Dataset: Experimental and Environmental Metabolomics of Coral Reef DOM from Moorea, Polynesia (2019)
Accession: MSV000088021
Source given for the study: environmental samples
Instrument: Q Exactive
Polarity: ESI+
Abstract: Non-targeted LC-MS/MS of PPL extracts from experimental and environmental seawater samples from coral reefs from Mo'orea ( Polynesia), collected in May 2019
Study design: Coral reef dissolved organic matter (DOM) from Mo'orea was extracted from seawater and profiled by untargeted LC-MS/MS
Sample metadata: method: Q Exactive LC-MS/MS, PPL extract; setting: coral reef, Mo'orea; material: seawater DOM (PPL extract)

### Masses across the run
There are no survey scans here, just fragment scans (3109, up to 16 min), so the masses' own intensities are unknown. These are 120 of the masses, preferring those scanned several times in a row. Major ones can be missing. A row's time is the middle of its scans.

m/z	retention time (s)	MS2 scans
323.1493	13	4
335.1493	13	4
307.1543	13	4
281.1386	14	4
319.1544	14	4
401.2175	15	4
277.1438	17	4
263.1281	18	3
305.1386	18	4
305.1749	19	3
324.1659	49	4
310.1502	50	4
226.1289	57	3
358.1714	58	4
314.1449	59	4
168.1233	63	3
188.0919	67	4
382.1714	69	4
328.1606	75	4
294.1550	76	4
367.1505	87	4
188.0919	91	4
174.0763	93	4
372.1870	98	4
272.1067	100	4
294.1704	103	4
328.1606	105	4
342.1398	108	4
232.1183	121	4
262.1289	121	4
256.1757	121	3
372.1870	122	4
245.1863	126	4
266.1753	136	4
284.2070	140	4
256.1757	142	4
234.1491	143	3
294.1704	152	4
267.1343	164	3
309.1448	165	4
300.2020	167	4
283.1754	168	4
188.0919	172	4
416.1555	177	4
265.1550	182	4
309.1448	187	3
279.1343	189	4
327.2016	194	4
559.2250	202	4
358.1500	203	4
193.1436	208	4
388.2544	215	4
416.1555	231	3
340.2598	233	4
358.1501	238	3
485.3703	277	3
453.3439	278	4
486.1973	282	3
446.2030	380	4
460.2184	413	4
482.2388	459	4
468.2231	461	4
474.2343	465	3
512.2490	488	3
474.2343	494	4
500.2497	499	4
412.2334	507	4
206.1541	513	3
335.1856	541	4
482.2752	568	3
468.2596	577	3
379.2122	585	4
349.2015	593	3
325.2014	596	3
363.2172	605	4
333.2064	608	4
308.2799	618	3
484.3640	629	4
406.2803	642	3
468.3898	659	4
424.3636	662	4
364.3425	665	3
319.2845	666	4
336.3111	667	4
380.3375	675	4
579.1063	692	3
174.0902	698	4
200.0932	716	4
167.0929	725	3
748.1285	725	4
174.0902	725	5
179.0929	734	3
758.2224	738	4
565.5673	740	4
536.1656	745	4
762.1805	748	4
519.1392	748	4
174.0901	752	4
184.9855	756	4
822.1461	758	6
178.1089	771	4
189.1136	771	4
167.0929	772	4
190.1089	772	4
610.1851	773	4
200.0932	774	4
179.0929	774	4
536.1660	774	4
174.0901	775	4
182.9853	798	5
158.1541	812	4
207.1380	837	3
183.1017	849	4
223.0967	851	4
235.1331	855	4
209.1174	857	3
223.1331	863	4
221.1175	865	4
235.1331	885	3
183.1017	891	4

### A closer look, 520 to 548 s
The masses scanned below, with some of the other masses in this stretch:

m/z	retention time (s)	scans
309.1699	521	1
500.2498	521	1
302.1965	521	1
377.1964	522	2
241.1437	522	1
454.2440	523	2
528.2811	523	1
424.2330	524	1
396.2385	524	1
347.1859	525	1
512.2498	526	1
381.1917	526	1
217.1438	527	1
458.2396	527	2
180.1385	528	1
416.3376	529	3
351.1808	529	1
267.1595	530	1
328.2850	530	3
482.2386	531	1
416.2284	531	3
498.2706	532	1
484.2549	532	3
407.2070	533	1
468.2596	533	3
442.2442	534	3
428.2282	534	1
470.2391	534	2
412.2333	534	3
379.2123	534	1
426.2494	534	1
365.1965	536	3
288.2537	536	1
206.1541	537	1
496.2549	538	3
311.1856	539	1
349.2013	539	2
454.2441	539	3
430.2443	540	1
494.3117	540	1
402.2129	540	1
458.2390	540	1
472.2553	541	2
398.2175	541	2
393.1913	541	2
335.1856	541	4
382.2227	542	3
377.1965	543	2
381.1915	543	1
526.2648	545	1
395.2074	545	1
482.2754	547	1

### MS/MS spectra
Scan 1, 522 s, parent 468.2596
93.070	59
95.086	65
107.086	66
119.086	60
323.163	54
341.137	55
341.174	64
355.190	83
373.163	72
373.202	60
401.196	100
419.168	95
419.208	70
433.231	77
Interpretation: Ion C24H38NO8+, likely [M+NH4]+ of C24H34O8; structure open.
Annotated peaks: 419.208 C23H31O7+; 401.196 C23H29O6+; 373.202 C22H29O5+; 355.190 C22H27O4+; 341.174 C21H25O4+; 119.086 C9H11+; 107.086 C8H11+; 95.086 C7H11+; 93.070 C7H9+

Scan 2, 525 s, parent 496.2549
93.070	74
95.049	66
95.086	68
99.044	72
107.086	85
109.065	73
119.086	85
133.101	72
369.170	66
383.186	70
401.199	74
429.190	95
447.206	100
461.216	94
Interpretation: Ion C25H38NO9+, likely [M+NH4]+ of C25H34O9; structure open.
Annotated peaks: 383.186 C23H27O5+; 369.170 C22H25O5+; 133.101 C10H13+; 119.086 C9H11+; 109.065 C7H9O+; 107.086 C8H11+; 99.044 C5H7O2+; 95.086 C7H11+; 95.049 C6H7O+; 93.070 C7H9+

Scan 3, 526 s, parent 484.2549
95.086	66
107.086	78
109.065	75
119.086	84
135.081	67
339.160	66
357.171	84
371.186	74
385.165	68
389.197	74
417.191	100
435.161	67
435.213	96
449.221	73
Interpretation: Ion C24H38NO9+, likely [M+NH4]+ of C24H34O9; structure open.
Annotated peaks: 417.191 C23H29O7+; 389.197 C22H29O6+; 385.165 C22H25O6+; 371.186 C22H27O5+; 357.171 C21H25O5+; 339.160 C21H23O4+; 135.081 C9H11O+; 119.086 C9H11+; 109.065 C7H9O+; 107.086 C8H11+; 95.086 C7H11+

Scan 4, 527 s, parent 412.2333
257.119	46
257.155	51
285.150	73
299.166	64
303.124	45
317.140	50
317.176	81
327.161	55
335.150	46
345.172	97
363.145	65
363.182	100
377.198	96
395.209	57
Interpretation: Ion C21H34NO7+, likely [M+NH4]+ of C21H30O7; structure open.

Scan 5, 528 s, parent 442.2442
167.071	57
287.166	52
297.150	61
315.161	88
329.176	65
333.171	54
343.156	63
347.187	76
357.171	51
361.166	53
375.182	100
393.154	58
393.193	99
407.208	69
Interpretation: Ion C22H36NO8+, likely [M+NH4]+ of C22H32O8; structure open.
Annotated peaks: 361.166 C20H25O6+; 357.171 C21H25O5+; 315.161 C19H23O4+; 167.071 C9H11O3+

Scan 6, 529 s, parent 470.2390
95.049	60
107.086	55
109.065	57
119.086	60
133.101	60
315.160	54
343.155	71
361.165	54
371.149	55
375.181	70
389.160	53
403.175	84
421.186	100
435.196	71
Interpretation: Ion C23H36NO9+, likely [M+NH4]+ of C23H32O9; structure open.
Annotated peaks: 421.186 C22H29O8+; 403.175 C22H27O7+; 389.160 C21H25O7+; 375.181 C21H27O6+; 371.149 C21H23O6+; 361.165 C20H25O6+; 343.155 C20H23O5+; 133.101 C10H13+; 119.086 C9H11+; 109.065 C7H9O+; 107.086 C8H11+; 95.049 C6H7O+

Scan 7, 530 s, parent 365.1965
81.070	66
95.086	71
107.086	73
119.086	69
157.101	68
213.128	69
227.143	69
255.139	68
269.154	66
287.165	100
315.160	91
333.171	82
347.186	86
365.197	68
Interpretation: Ion formula C20H29O6+; adduct and structure open.
Annotated peaks: 365.197 precursor; 347.186 C20H27O5+; 333.171 C19H25O5+; 315.160 C19H23O4+; 287.165 C18H23O3+; 269.154 C18H21O2+; 255.139 C17H19O2+; 227.143 C16H19O+; 213.128 C15H17O+; 157.101 C12H13+; 119.086 C9H11+; 107.086 C8H11+; 95.086 C7H11+; 81.070 C6H9+

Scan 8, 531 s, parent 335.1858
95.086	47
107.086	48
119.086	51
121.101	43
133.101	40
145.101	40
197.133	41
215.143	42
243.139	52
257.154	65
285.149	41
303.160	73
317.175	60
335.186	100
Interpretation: Ion formula C19H27O5+; adduct and structure open.
Annotated peaks: 335.186 precursor; 317.175 C19H25O4+; 303.160 C18H23O4+; 285.149 C18H21O3+; 257.154 C17H21O2+; 243.139 C16H19O2+; 215.143 C15H19O+; 197.133 C15H17+; 145.101 C11H13+; 133.101 C10H13+; 121.101 C9H13+; 119.086 C9H11+; 107.086 C8H11+; 95.086 C7H11+

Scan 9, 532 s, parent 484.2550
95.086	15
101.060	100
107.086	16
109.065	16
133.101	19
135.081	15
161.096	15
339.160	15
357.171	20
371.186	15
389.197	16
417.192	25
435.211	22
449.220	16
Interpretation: Ion C24H38NO9+, likely [M+NH4]+ of C24H34O9; structure open.
Annotated peaks: 417.192 C23H29O7+; 389.197 C22H29O6+; 371.186 C22H27O5+; 357.171 C21H25O5+; 339.160 C21H23O4+; 161.096 C11H13O+; 135.081 C9H11O+; 133.101 C10H13+; 109.065 C7H9O+; 107.086 C8H11+; 101.060 C5H9O2+; 95.086 C7H11+

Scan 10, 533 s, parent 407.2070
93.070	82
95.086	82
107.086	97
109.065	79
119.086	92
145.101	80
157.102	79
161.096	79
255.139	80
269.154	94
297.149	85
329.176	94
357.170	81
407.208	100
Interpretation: Ion formula C22H31O7+; adduct and structure open.
Annotated peaks: 407.208 precursor; 357.170 C21H25O5+; 329.176 C20H25O4+; 297.149 C19H21O3+; 269.154 C18H21O2+; 255.139 C17H19O2+; 161.096 C11H13O+; 157.102 C12H13+; 145.101 C11H13+; 119.086 C9H11+; 109.065 C7H9O+; 107.086 C8H11+; 95.086 C7H11+; 93.070 C7H9+

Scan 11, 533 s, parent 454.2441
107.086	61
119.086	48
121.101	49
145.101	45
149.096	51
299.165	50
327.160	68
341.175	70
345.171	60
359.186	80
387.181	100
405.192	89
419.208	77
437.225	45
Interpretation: Ion C23H36NO8+, likely [M+NH4]+ of C23H32O8; structure open.
Annotated peaks: 419.208 C23H31O7+; 405.192 C22H29O7+; 387.181 C22H27O6+; 359.186 C21H27O5+; 345.171 C20H25O5+; 341.175 C21H25O4+; 327.160 C20H23O4+; 149.096 C10H13O+; 145.101 C11H13+; 121.101 C9H13+; 119.086 C9H11+; 107.086 C8H11+

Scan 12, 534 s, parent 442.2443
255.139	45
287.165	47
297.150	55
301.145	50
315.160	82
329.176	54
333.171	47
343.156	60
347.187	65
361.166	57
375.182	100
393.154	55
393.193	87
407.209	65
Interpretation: Ion C22H36NO8+, likely [M+NH4]+ of C22H32O8; structure open.
Annotated peaks: 361.166 C20H25O6+; 343.156 C20H23O5+; 315.160 C19H23O4+; 297.150 C19H21O3+

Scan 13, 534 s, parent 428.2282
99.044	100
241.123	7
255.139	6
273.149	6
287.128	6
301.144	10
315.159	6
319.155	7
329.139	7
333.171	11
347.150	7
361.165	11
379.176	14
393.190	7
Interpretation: Ion C21H34NO8+, likely [M+NH4]+ of C21H30O8; structure open.
Annotated peaks: 393.190 C21H29O7+; 379.176 C20H27O7+; 361.165 C20H25O6+; 347.150 C19H23O6+; 333.171 C19H25O5+; 329.139 C19H21O5+; 319.155 C18H23O5+; 315.159 C19H23O4+; 301.144 C18H21O4+; 99.044 C5H7O2+

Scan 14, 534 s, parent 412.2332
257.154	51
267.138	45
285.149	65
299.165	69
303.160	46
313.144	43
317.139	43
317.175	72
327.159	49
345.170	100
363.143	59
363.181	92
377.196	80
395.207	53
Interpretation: Ion C21H34NO7+, likely [M+NH4]+ of C21H30O7; structure open.
Annotated peaks: 395.207 C21H31O7+; 377.196 C21H29O6+; 363.181 C20H27O6+; 345.170 C20H25O5+; 327.159 C20H23O4+; 317.175 C19H25O4+; 317.139 C18H21O5+; 313.144 C19H21O4+; 303.160 C18H23O4+; 299.165 C19H23O3+; 285.149 C18H21O3+; 267.138 C18H19O2+

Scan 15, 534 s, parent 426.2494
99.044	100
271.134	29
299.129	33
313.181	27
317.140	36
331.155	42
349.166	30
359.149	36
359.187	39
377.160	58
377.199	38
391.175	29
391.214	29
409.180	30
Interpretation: Ion C22H36NO7+, likely [M+NH4]+ of C22H32O7; structure open.
Annotated peaks: 349.166 C19H25O6+; 331.155 C19H23O5+; 313.181 C20H25O3+; 99.044 C5H7O2+

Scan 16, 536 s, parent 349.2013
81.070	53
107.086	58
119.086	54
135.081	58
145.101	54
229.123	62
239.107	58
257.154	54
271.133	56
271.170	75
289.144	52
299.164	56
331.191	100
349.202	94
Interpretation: Ion formula C20H29O5+; adduct and structure open.
Annotated peaks: 349.202 precursor; 331.191 C20H27O4+; 299.164 C19H23O3+; 289.144 C17H21O4+; 271.170 C18H23O2+; 271.133 C17H19O3+; 257.154 C17H21O2+; 229.123 C15H17O2+; 145.101 C11H13+; 135.081 C9H11O+; 119.086 C9H11+; 107.086 C8H11+; 81.070 C6H9+

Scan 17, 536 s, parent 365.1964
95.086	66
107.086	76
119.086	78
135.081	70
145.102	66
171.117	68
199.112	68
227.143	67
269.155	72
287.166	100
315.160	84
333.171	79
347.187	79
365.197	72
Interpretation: Ion C20H29O6+, likely [M+H]+ of C20H28O6; structure open.
Annotated peaks: 365.197 precursor; 347.187 C20H27O5+; 315.160 C19H23O4+; 269.155 C18H21O2+; 227.143 C16H19O+; 199.112 C14H15O+; 171.117 C13H15+; 145.102 C11H13+; 135.081 C9H11O+; 119.086 C9H11+; 107.086 C8H11+; 95.086 C7H11+

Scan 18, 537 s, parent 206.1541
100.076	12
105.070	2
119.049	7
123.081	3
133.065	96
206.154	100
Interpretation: Ion C13H20NO+, likely [M+H]+ of C13H19NO; structure open. Likely class: Benzene and substituted derivatives.
Annotated peaks: 206.154 precursor; 133.065 C9H9O+; 119.049 C8H7O+; 100.076 C5H10NO+

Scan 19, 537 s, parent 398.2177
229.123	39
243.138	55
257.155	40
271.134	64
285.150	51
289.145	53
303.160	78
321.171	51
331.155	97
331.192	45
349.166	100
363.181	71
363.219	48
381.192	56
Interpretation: Ion C20H32NO7+, likely [M+NH4]+ of C20H28O7; structure open.
Annotated peaks: 381.192 C20H29O7+; 363.181 C20H27O6+; 349.166 C19H25O6+; 331.155 C19H23O5+; 321.171 C18H25O5+; 303.160 C18H23O4+; 289.145 C17H21O4+; 285.150 C18H21O3+; 271.134 C17H19O3+; 257.155 C17H21O2+

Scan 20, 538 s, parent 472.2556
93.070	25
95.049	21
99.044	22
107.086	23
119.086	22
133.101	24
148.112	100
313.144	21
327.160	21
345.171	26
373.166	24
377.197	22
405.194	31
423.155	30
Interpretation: Ion formula probably C23H38NO9+. Another ion of the same compound would help confirm this.
Annotated peaks: 377.197 C21H29O6+; 373.166 C21H25O6+; 345.171 C20H25O5+; 327.160 C20H23O4+; 148.112 C10H14N+; 133.101 C10H13+; 119.086 C9H11+; 107.086 C8H11+; 99.044 C5H7O2+; 95.049 C6H7O+; 93.070 C7H9+

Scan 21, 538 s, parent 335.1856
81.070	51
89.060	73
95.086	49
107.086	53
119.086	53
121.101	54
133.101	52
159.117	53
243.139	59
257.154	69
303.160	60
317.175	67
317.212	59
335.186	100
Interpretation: Ion formula C19H27O5+; adduct and structure open.
Annotated peaks: 335.186 precursor; 317.175 C19H25O4+; 303.160 C18H23O4+; 257.154 C17H21O2+; 243.139 C16H19O2+; 159.117 C12H15+; 133.101 C10H13+; 121.101 C9H13+; 119.086 C9H11+; 107.086 C8H11+; 95.086 C7H11+; 81.070 C6H9+

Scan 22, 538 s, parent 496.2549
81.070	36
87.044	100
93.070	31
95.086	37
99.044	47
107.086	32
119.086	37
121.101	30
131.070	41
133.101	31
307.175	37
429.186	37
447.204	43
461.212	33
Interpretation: Ion C25H38NO9+, likely [M+NH4]+ of C25H34O9; structure open.
Annotated peaks: 307.175 C14H27O7+; 133.101 C10H13+; 131.070 C6H11O3+; 121.101 C9H13+; 119.086 C9H11+; 107.086 C8H11+; 99.044 C5H7O2+; 95.086 C7H11+; 93.070 C7H9+; 87.044 C4H7O2+; 81.070 C6H9+

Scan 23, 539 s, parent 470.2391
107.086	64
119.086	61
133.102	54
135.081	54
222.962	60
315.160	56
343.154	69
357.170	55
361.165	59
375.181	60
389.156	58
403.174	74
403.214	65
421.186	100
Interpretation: Ion C23H36NO9+, likely [M+NH4]+ of C23H32O9; structure open.
Annotated peaks: 421.186 C22H29O8+; 403.174 C22H27O7+; 375.181 C21H27O6+; 361.165 C20H25O6+; 357.170 C21H25O5+; 343.154 C20H23O5+; 135.081 C9H11O+; 133.102 C10H13+; 119.086 C9H11+; 107.086 C8H11+

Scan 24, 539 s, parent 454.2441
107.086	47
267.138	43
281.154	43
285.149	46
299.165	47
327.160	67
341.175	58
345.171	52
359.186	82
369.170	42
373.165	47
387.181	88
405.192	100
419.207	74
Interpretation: Ion C23H36NO8+, likely [M+NH4]+ of C23H32O8; structure open.
Annotated peaks: 419.207 C23H31O7+; 405.192 C22H29O7+; 387.181 C22H27O6+; 373.165 C21H25O6+; 369.170 C22H25O5+; 359.186 C21H27O5+; 345.171 C20H25O5+; 341.175 C21H25O4+; 327.160 C20H23O4+; 107.086 C8H11+

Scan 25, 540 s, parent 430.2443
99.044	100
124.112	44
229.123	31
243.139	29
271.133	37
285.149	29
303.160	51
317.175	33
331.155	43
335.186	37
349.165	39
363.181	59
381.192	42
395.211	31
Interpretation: Ion formula probably C21H36NO8+.
Annotated peaks: 381.192 C20H29O7+; 363.181 C20H27O6+; 349.165 C19H25O6+; 335.186 C19H27O5+; 331.155 C19H23O5+; 317.175 C19H25O4+; 303.160 C18H23O4+; 285.149 C18H21O3+; 229.123 C15H17O2+; 124.112 C8H14N+; 99.044 C5H7O2+

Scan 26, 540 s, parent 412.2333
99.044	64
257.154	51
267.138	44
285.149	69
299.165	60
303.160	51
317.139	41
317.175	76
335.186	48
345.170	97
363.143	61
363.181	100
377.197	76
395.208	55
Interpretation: Ion C21H34NO7+, likely [M+NH4]+ of C21H30O7; structure open.
Annotated peaks: 395.208 C21H31O7+; 377.197 C21H29O6+; 363.181 C20H27O6+; 345.170 C20H25O5+; 335.186 C19H27O5+; 317.175 C19H25O4+; 317.139 C18H21O5+; 303.160 C18H23O4+; 299.165 C19H23O3+; 285.149 C18H21O3+; 267.138 C18H19O2+; 99.044 C5H7O2+

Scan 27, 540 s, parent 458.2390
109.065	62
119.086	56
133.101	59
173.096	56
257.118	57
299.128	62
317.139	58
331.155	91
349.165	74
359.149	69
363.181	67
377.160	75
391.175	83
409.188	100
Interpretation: Ion C22H36NO9+, likely [M+NH4]+ of C22H32O9; structure open.
Annotated peaks: 391.175 C21H27O7+; 377.160 C20H25O7+; 363.181 C20H27O6+; 359.149 C20H23O6+; 349.165 C19H25O6+; 331.155 C19H23O5+; 173.096 C12H13O+; 133.101 C10H13+; 119.086 C9H11+; 109.065 C7H9O+

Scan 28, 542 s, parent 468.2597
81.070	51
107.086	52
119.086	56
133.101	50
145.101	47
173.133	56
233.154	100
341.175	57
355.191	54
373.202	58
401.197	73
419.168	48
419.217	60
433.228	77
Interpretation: Ion C24H38NO8+, likely [M+NH4]+ of C24H34O8; structure open.
Annotated peaks: 401.197 C23H29O6+; 373.202 C22H29O5+; 355.191 C22H27O4+; 341.175 C21H25O4+; 233.154 C15H21O2+; 173.133 C13H17+; 145.101 C11H13+; 133.101 C10H13+; 119.086 C9H11+; 107.086 C8H11+; 81.070 C6H9+

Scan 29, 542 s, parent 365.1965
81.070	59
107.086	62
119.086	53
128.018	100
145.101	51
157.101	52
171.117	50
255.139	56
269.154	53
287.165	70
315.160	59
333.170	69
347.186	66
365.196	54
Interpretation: Ion C20H29O6+, likely [M+H]+ of C20H28O6; structure open.
Annotated peaks: 365.196 precursor; 347.186 C20H27O5+; 333.170 C19H25O5+; 315.160 C19H23O4+; 287.165 C18H23O3+; 269.154 C18H21O2+; 255.139 C17H19O2+; 171.117 C13H15+; 157.101 C12H13+; 145.101 C11H13+; 119.086 C9H11+; 107.086 C8H11+; 81.070 C6H9+

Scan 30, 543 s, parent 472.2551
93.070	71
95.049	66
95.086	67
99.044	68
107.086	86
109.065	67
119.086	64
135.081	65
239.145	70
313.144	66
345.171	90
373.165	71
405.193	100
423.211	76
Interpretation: Ion formula probably C23H38NO9+. Another ion of the same compound would help confirm this.
Annotated peaks: 373.165 C21H25O6+; 345.171 C20H25O5+; 135.081 C9H11O+; 119.086 C9H11+; 109.065 C7H9O+; 107.086 C8H11+; 99.044 C5H7O2+; 95.086 C7H11+; 95.049 C6H7O+; 93.070 C7H9+

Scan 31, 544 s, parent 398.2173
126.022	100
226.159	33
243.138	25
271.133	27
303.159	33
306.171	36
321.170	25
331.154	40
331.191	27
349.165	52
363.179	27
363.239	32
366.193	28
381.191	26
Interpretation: Ion formula probably C20H32NO7+.
Annotated peaks: 381.191 C20H29O7+; 349.165 C19H25O6+; 331.154 C19H23O5+; 321.170 C18H25O5+; 306.171 C17H24NO4+; 303.159 C18H23O4+; 271.133 C17H19O3+

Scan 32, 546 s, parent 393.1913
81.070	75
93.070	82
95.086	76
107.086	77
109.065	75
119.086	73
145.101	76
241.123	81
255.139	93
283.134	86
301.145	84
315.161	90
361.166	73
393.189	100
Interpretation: Ion formula C21H29O7+; adduct and structure open.
Annotated peaks: 393.189 precursor; 361.166 C20H25O6+; 255.139 C17H19O2+; 241.123 C16H17O2+; 145.101 C11H13+; 119.086 C9H11+; 109.065 C7H9O+; 107.086 C8H11+; 95.086 C7H11+; 93.070 C7H9+; 81.070 C6H9+

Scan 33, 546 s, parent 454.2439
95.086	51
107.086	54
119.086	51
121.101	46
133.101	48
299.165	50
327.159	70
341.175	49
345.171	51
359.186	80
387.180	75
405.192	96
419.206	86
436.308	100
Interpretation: Ion C23H36NO8+, likely [M+NH4]+ of C23H32O8; structure open.
Annotated peaks: 419.206 C23H31O7+; 405.192 C22H29O7+; 387.180 C22H27O6+; 359.186 C21H27O5+; 345.171 C20H25O5+; 341.175 C21H25O4+; 327.159 C20H23O4+; 133.101 C10H13+; 121.101 C9H13+; 119.086 C9H11+; 107.086 C8H11+; 95.086 C7H11+

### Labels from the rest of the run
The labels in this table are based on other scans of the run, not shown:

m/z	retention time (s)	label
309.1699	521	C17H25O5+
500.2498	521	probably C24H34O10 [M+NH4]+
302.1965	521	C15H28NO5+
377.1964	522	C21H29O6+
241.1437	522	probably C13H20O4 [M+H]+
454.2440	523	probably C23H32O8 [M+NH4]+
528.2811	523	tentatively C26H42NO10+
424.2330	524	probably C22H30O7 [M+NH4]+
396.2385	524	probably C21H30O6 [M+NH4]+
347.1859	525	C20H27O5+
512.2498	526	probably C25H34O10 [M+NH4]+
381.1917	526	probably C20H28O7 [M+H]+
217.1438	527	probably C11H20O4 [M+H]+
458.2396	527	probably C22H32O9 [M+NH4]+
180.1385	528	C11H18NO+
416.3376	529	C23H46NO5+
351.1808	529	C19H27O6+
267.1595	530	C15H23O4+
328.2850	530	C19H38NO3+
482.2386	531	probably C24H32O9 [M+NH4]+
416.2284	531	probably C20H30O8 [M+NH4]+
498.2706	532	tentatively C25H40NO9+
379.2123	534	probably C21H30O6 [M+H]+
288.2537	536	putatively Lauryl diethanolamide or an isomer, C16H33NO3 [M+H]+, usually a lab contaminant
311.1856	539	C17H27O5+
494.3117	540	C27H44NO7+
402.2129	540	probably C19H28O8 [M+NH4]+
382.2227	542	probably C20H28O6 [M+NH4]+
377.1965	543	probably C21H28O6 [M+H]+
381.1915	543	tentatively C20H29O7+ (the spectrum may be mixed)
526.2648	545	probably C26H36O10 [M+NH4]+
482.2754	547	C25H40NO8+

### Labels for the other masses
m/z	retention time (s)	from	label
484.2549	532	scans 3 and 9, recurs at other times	probably C24H34O9 [M+NH4]+ (perhaps background, or a peak's tail)
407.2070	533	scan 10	C22H31O7+
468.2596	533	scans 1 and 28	probably C24H34O8 [M+NH4]+
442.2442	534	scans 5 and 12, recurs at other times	probably C22H32O8 [M+NH4]+ (perhaps background, or a peak's tail)
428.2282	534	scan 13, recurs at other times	probably C21H30O8 [M+NH4]+ (perhaps background, or a peak's tail)
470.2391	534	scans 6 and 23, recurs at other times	probably C23H32O9 [M+NH4]+ (perhaps background, or a peak's tail)
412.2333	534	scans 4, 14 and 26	probably C21H30O7 [M+NH4]+
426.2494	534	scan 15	probably C22H32O7 [M+NH4]+
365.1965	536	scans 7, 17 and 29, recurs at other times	probably C20H28O6 [M+H]+ (perhaps background, or a peak's tail)
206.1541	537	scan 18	probably C13H19NO [M+H]+
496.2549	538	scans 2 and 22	probably C25H34O9 [M+NH4]+
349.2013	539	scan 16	C20H29O5+
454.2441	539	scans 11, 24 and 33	probably C23H32O8 [M+NH4]+
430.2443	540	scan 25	tentatively C21H36NO8+
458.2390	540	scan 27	probably C22H32O9 [M+NH4]+
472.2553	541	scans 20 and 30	tentatively C23H38NO9+
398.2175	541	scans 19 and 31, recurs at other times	probably C20H28O7 [M+NH4]+ (perhaps background, or a peak's tail)
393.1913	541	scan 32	C21H29O7+
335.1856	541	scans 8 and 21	C19H27O5+
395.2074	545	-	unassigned